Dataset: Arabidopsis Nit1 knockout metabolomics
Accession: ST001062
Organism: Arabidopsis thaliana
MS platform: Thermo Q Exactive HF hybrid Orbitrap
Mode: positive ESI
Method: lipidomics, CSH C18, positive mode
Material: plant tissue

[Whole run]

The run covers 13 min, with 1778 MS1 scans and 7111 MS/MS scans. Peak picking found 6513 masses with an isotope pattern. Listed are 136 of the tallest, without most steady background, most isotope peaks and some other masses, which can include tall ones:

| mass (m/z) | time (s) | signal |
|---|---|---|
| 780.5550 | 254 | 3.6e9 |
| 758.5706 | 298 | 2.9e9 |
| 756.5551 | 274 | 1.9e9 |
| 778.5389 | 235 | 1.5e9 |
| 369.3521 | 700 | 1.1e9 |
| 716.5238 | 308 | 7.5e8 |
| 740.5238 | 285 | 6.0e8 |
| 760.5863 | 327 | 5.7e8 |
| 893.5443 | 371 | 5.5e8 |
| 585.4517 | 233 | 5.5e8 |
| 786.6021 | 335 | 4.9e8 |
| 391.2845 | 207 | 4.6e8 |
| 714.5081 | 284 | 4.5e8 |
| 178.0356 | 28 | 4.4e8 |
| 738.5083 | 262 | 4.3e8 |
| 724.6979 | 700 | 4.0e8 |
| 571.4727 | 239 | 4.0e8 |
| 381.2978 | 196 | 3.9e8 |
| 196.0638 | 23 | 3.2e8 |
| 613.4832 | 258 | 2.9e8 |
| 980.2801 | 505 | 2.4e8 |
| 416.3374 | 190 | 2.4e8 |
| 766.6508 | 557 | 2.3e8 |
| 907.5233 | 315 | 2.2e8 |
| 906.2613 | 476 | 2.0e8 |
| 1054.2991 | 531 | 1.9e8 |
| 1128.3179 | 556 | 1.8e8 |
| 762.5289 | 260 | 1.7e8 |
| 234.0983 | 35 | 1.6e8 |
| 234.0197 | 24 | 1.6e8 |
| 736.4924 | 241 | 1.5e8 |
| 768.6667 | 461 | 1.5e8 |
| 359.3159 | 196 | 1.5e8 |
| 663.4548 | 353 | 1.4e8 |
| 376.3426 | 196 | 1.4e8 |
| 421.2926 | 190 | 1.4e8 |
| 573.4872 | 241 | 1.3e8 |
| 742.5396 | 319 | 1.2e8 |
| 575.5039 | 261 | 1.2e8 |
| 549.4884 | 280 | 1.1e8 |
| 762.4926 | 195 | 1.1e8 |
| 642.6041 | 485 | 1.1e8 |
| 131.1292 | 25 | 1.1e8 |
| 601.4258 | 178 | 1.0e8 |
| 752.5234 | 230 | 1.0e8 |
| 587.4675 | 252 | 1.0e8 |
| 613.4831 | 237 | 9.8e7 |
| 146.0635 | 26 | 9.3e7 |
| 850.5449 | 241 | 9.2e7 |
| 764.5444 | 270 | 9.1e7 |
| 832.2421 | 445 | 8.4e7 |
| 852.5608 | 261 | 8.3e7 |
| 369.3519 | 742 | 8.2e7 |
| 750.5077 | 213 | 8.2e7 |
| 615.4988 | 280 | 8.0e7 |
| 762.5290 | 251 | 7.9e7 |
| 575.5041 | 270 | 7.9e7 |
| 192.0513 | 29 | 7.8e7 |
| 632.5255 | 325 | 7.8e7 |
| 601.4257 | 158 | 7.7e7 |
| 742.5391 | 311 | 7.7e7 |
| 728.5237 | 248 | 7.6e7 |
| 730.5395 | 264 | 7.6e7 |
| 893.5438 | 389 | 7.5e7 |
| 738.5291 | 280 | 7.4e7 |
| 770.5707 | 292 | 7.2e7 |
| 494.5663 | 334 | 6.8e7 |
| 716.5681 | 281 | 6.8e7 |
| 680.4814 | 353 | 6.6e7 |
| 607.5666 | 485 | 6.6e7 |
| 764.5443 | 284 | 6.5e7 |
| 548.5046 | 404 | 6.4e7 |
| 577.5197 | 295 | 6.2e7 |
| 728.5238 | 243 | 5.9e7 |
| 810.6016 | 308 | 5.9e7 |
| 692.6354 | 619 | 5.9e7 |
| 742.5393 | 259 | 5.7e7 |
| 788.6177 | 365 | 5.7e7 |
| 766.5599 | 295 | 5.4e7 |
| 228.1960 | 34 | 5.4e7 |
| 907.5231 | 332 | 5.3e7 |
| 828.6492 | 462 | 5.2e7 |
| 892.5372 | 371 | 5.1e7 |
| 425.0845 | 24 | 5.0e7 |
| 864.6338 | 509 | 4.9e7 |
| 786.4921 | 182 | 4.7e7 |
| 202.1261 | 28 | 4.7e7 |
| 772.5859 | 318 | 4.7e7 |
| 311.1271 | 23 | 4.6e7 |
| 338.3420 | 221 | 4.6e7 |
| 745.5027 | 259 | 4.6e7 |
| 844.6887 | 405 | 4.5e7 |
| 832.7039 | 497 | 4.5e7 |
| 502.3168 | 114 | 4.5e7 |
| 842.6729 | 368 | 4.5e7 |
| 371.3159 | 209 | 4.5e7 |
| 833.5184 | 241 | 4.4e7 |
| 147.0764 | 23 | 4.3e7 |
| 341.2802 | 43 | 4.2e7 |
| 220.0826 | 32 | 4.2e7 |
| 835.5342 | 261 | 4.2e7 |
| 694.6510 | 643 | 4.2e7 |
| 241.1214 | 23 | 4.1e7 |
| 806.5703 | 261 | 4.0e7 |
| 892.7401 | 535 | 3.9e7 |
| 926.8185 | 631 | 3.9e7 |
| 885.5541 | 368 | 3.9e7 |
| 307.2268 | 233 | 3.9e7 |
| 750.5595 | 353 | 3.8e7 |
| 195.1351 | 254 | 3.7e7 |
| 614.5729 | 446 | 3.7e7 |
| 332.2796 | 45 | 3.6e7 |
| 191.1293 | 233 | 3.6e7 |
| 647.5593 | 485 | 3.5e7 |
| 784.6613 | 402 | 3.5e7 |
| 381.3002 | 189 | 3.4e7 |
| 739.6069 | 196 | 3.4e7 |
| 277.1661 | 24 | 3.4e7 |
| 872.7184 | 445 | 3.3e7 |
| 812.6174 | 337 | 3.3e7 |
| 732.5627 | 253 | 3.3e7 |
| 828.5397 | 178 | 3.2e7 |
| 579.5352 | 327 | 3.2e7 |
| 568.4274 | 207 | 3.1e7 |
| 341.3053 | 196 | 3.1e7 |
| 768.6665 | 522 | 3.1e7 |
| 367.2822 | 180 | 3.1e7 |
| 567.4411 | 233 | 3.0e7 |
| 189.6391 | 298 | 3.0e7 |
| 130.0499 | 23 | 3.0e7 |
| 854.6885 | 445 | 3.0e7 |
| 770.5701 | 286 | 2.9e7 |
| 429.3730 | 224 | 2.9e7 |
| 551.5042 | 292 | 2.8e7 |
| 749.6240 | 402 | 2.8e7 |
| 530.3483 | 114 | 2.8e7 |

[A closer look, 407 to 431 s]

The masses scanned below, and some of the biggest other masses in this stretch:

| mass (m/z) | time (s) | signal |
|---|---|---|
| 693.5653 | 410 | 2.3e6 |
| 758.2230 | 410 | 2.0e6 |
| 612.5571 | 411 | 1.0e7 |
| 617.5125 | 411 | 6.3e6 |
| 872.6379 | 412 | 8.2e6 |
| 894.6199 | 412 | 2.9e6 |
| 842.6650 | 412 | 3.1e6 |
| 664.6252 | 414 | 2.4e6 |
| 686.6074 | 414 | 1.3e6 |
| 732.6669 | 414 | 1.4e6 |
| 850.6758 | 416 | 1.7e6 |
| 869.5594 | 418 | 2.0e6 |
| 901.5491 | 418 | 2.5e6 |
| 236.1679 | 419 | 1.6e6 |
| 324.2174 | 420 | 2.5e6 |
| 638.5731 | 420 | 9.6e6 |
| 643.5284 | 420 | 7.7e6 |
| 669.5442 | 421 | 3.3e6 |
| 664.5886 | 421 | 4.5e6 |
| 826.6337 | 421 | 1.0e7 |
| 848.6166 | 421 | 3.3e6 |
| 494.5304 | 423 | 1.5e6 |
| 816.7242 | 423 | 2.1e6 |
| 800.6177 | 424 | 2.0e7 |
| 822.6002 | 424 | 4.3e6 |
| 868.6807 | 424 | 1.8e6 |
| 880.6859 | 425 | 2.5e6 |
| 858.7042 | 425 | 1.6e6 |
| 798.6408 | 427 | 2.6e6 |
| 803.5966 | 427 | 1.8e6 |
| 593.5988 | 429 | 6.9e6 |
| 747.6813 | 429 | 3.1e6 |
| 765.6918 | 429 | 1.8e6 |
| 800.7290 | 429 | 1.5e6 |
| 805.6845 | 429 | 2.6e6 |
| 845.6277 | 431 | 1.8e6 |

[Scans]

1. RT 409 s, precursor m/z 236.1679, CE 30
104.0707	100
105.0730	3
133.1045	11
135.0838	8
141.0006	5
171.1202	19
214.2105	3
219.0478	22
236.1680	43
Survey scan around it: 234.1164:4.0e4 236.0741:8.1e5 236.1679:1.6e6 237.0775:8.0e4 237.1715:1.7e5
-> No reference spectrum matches. Formula candidates: C11H26NO2S+, score 0.84. Top candidate: [M+H]+ of C11H25NO2S. If C11H26NO2S+: assigned product ions: 171.1202 C10H19S+, 135.0838 C6H15OS+, 133.1045 C7H17S+, 104.0707 C4H10NO2+.

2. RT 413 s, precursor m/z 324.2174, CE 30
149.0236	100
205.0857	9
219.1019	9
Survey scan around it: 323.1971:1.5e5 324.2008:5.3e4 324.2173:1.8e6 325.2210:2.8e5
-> [M+NH4]+ of C18H26O4; probably Dipentyl phthalate, CCCCCOC(=O)c1ccccc1C(=O)OCCCCC or a near isomer. Likely class: Benzene and substituted derivatives.
Fragment ions:
  m/z 149.0236 C8H5O3+
Possible structures for C18H26O4 [M+NH4]+ (probability):
  Dipentyl phthalate, CCCCCOC(=O)c1ccccc1C(=O)OCCCCC, p=0.11
  1-O-butyl 2-O-hexyl benzene-1,2-dicarboxylate, CCCCCCOC(=O)c1ccccc1C(=O)OCCCC, p=0.09
  CCCCOC(=O)c1ccccc1C(=O)OCC(CC)CC, p=0.06
  CC(C)CCCOC(=O)c1ccccc1C(=O)OCC(C)C, p=0.05
  1-O-hexyl 2-O-(2-methylpropyl) benzene-1,2-dicarboxylate, CCCCCCOC(=O)c1ccccc1C(=O)OCC(C)C, p=0.04
  not listed, p=0.65

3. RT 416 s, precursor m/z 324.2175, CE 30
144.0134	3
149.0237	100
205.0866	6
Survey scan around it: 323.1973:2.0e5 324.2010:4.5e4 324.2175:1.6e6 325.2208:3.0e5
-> Tentative composition C18H30NO4+.
Fragment ions:
  m/z 149.0237 C8H5O3+

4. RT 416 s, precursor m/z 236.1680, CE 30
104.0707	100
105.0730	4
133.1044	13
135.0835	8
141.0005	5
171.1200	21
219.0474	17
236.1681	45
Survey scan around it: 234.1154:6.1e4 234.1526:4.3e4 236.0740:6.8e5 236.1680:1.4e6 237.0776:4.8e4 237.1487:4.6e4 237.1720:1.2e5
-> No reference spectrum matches. Formula candidates: C11H26NO2S+, score 0.89. Top candidate: [M+H]+ of C11H25NO2S. If C11H26NO2S+: assigned ions: 171.1200 C10H19S+, 135.0835 C6H15OS+, 133.1044 C7H17S+, 104.0707 C4H10NO2+.

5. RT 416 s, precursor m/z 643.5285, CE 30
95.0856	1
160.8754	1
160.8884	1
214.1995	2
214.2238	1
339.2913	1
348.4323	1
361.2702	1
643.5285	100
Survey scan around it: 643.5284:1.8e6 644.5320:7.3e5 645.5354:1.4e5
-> Tentative composition C39H72NaO5+. This scan alone may not settle the call.

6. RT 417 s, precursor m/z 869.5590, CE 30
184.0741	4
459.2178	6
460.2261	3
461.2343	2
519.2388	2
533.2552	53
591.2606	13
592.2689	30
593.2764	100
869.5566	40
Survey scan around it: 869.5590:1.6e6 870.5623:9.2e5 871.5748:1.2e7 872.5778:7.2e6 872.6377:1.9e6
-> Tentative composition C55H73N4O5+.
Fragment ions:
  m/z 533.2552 C33H33N4O3+
  m/z 591.2606 C35H35N4O5+
  m/z 592.2689 C35H36N4O5+•
  m/z 593.2764 C35H37N4O5+
  m/z 869.5566 C55H73N4O5+ (precursor)
Possible structures for C55H72N4O5 [M+H]+ (probability):
  C=Cc1c(C)c2cc3nc(c4c5[nH]c(cc6nc(cc1[nH]2)C(C)=C6CC)c(C)c5C(=O)C4C(=O)OC)C(CCC(=O)OCC=C(C)CCC=C(C)CCCC(C)CCCC(C)C)C3C (in silico), p=0.13
  not listed, p=0.87

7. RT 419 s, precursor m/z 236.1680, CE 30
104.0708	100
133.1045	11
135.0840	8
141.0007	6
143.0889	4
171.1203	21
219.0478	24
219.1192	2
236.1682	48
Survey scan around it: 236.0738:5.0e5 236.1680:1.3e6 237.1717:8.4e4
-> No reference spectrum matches. Formula candidates: C11H26NO2S+, score 0.81. Top candidate: [M+H]+ of C11H25NO2S. If C11H26NO2S+: fragment formulas: 171.1203 C10H19S+, 143.0889 C8H15S+, 135.0840 C6H15OS+, 133.1045 C7H17S+, 104.0708 C4H10NO2+.

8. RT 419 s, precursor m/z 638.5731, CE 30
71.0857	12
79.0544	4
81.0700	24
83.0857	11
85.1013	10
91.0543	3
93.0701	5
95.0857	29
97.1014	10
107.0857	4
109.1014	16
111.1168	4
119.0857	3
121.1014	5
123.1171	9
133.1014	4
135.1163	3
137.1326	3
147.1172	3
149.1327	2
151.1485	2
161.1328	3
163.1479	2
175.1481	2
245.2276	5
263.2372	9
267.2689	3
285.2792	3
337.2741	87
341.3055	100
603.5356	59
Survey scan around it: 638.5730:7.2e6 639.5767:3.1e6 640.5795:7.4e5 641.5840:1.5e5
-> Lipid: DG 18:0_18:2 (C39H72O5, [M+NH4]+). Chain lengths come from the fragments; sn-positions and double-bond positions are open.
Fragment ions:
  m/z 71.0857 C5H11+
  m/z 81.0700 C6H9+
  m/z 83.0857 C6H11+
  m/z 85.1013 C6H13+
  m/z 93.0701 C7H9+
  m/z 95.0857 C7H11+
  m/z 97.1014 C7H13+
  m/z 107.0857 C8H11+
  m/z 109.1014 C8H13+
  m/z 121.1014 C9H13+
  m/z 123.1171 C9H15+
  m/z 245.2276 C18H29+
  m/z 263.2372 C18H31O+
  m/z 337.2741 C21H37O3+
  m/z 341.3055 C21H41O3+
  m/z 603.5356 C39H71O4+ loss of H2O + NH3

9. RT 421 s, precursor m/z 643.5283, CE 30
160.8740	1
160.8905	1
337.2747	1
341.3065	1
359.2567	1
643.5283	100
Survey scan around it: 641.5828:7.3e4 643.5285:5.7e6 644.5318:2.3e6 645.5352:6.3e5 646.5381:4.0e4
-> Elutes with scan 8, and the two masses fit one molecule, C39H72O5, as [M+NH4]+ there and [M+Na]+ here. So this ion is probably C39H72NaO5+.

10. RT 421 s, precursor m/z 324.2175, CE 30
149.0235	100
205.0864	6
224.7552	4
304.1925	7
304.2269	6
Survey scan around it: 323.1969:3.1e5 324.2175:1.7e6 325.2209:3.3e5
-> C18H30NO4+; most likely C18H26O4 as [M+NH4]+. No structure assigned.
Fragment ions:
  m/z 149.0235 C8H5O3+
Possible structures for C18H26O4 [M+NH4]+ (probability):
  1-O-butyl 2-O-hexyl benzene-1,2-dicarboxylate, CCCCCCOC(=O)c1ccccc1C(=O)OCCCC, p=0.13
  not listed, p=0.87

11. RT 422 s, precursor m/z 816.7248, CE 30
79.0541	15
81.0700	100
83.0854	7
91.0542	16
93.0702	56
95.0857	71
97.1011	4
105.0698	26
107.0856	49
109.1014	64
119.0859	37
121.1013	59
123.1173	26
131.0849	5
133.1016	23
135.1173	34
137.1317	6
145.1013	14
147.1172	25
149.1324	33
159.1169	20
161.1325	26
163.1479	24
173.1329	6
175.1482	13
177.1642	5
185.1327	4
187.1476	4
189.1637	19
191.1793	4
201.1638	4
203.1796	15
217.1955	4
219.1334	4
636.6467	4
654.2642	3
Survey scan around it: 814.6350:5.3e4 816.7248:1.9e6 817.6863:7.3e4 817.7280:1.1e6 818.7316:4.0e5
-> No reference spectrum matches. No formula scored well. Fragments with one fitting formula: 173.1329 C13H17+, 163.1479 C12H19+, 161.1325 C12H17+, 159.1169 C12H15+, 149.1324 C11H17+, 147.1172 C11H15+, 145.1013 C11H13+, 135.1173 C10H15+, 133.1016 C10H13+, 123.1173 C9H15+, 121.1013 C9H13+, 119.0859 C9H11+, 109.1014 C8H13+, 107.0856 C8H11+, 105.0698 C8H9+, 95.0857 C7H11+, 93.0702 C7H9+, 91.0542 C7H7+, 83.0854 C6H11+, 81.0700 C6H9+, 79.0541 C6H7+. Commonly read as 91.0542 (benzyl or tropylium), though other structures fit.

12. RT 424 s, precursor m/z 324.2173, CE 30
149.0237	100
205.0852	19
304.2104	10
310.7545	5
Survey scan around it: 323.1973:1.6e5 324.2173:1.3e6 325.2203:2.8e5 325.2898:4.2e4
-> C18H30NO4+; most likely C18H26O4 as [M+NH4]+. No structure assigned.
Fragment ions:
  m/z 149.0237 C8H5O3+
Possible structures for C18H26O4 [M+NH4]+ (probability):
  1-O-butyl 2-O-hexyl benzene-1,2-dicarboxylate, CCCCCCOC(=O)c1ccccc1C(=O)OCCCC, p=0.12
  not listed, p=0.88

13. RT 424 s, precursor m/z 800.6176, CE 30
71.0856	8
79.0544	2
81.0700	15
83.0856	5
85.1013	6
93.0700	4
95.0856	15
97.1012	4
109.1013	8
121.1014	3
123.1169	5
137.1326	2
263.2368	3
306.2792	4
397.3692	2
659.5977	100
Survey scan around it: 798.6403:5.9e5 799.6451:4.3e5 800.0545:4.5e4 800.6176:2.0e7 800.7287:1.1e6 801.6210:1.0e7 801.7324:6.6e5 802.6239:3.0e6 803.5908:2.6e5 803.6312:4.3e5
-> Level 3: PE 40:2 | C45H86NO8P | [M+H]+. Only the total of carbons and double bonds is known.
Fragment ions:
  m/z 71.0856 C5H11+
  m/z 81.0700 C6H9+
  m/z 83.0856 C6H11+
  m/z 85.1013 C6H13+
  m/z 95.0856 C7H11+
  m/z 97.1012 C7H13+
  m/z 109.1013 C8H13+
  m/z 123.1169 C9H15+
  m/z 306.2792 C20H36NO+
  m/z 659.5977 C43H79O4+

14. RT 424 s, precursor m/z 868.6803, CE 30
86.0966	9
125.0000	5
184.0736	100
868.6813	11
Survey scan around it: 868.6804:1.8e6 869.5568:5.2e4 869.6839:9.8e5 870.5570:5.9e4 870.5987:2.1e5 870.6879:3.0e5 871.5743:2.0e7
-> Fragments are those of a phosphatidylcholine. Mass fits PC 42:3, C50H94NO8P, as [M+H]+. Only the total of carbons and double bonds is known.
Fragment ions:
  m/z 86.0966 C5H12N+
  m/z 125.0000 C2H6O4P+
  m/z 184.0736 C5H15NO4P+
  m/z 868.6813 C50H95NO8P+ (precursor)

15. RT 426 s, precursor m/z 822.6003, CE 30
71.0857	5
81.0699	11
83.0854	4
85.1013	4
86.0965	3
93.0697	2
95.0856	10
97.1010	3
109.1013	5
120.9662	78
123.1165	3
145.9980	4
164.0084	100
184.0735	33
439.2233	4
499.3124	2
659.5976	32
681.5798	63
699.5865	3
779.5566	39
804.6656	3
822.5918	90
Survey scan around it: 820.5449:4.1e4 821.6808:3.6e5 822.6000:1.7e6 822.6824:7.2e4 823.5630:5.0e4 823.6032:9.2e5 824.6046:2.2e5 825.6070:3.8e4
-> Elutes with scan 13, and together they fit one molecule, C45H86NO8P, as [M+H]+ there and [M+Na]+ here. From this scan alone: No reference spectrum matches. No formula scored well. Precursor loses C2H8NO4P to 681.5798. Fragments with one fitting formula: 109.1013 C8H13+, 95.0856 C7H11+, 81.0699 C6H9+, 71.0857 C5H11+.

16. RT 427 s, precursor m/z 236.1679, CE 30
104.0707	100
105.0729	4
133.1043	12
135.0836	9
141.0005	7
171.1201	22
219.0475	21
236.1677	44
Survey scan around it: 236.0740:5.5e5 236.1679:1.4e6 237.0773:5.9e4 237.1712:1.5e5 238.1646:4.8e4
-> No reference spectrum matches. Formula candidates: C11H26NO2S+, score 0.87. If C11H26NO2S+: peaks explained: 171.1201 C10H19S+, 135.0836 C6H15OS+, 133.1043 C7H17S+, 104.0707 C4H10NO2+.

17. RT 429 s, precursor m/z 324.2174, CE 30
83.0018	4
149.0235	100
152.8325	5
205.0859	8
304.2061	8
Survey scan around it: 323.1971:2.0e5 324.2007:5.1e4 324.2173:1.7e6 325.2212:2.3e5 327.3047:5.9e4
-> C18H30NO4+; most likely C18H26O4 as [M+NH4]+. No structure assigned.
Fragment ions:
  m/z 149.0235 C8H5O3+
Possible structures for C18H26O4 [M+NH4]+ (probability):
  1-O-butyl 2-O-hexyl benzene-1,2-dicarboxylate, CCCCCCOC(=O)c1ccccc1C(=O)OCCCC, p=0.12
  not listed, p=0.88

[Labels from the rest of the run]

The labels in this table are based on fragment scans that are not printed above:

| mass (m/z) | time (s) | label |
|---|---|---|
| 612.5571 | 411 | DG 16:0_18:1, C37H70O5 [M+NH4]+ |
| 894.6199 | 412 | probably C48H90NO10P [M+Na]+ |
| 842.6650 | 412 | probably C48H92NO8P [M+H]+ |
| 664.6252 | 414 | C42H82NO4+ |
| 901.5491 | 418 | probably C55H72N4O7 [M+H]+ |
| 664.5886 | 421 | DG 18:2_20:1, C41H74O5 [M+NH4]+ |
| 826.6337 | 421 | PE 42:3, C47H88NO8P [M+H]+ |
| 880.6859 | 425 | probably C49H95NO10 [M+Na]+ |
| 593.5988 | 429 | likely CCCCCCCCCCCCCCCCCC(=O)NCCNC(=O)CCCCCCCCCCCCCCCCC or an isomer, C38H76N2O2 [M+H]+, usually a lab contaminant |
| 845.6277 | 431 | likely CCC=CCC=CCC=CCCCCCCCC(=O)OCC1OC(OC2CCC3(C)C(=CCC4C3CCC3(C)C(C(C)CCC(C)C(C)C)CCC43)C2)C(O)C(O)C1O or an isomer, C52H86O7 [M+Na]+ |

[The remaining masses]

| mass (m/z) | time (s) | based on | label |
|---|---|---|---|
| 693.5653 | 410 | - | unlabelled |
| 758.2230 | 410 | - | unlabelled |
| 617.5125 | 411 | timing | probably [M+Na]+ of the molecule that gives 612.5571 (DG 16:0_18:1) |
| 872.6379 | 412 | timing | probably [M+H]+ of the molecule that gives 894.6199 (C48H90NO10P) |
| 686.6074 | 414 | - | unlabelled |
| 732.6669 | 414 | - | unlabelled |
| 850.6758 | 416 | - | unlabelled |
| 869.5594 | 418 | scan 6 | tentatively C55H73N4O5+ |
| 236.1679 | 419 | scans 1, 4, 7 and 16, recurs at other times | unlabelled (perhaps background, or a peak's tail) |
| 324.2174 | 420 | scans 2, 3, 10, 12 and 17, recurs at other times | likely Dipentyl phthalate or an isomer, C18H26O4 [M+NH4]+, usually a lab contaminant (perhaps background, or a peak's tail) |
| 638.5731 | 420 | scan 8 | DG 18:0_18:2, C39H72O5 [M+NH4]+ |
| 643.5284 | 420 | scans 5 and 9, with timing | probably [M+Na]+ of the molecule that gives 638.5731 (DG 18:0_18:2) |
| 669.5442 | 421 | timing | probably [M+Na]+ of the molecule that gives 664.5886 (DG 18:2_20:1) |
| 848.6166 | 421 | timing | probably [M+Na]+ of the molecule that gives 826.6337 (PE 42:3) |
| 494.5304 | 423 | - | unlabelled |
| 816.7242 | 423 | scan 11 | unlabelled |
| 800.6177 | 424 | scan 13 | PE 40:2, C45H86NO8P [M+H]+ |
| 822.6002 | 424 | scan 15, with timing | probably [M+Na]+ of the molecule that gives 800.6177 (PE 40:2) |
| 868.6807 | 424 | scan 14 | PC 42:3, C50H94NO8P [M+H]+ |
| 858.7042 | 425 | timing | probably [M+H]+ of the molecule that gives 880.6859 (C49H95NO10) |
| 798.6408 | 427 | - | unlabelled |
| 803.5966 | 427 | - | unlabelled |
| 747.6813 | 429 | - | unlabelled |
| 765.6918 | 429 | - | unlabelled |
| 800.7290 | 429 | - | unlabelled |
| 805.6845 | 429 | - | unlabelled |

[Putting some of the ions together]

- At 411 s, 2 masses probably come from one molecule, DG 16:0_18:1 (C37H70O5): 612.5571 [M+NH4]+ and 617.5125 [M+Na]+.
- At 412 s, 2 masses probably come from one molecule, C48H90NO10P: 894.6199 [M+Na]+ and 872.6379 [M+H]+.
- At 420 s, 2 masses probably come from one molecule, DG 18:0_18:2 (C39H72O5): 638.5731 [M+NH4]+ and 643.5284 [M+Na]+.
- At 421 s, 2 masses probably come from one molecule, PE 42:3 (C47H88NO8P): 826.6337 [M+H]+ and 848.6166 [M+Na]+.
- At 421 s, 2 masses probably come from one molecule, DG 18:2_20:1 (C41H74O5): 664.5886 [M+NH4]+ and 669.5442 [M+Na]+.
- At 424 s, 2 masses probably come from one molecule, PE 40:2 (C45H86NO8P): 800.6177 [M+H]+ and 822.6002 [M+Na]+.
- At 425 s, 2 masses probably come from one molecule, C49H95NO10: 880.6859 [M+Na]+ and 858.7042 [M+H]+.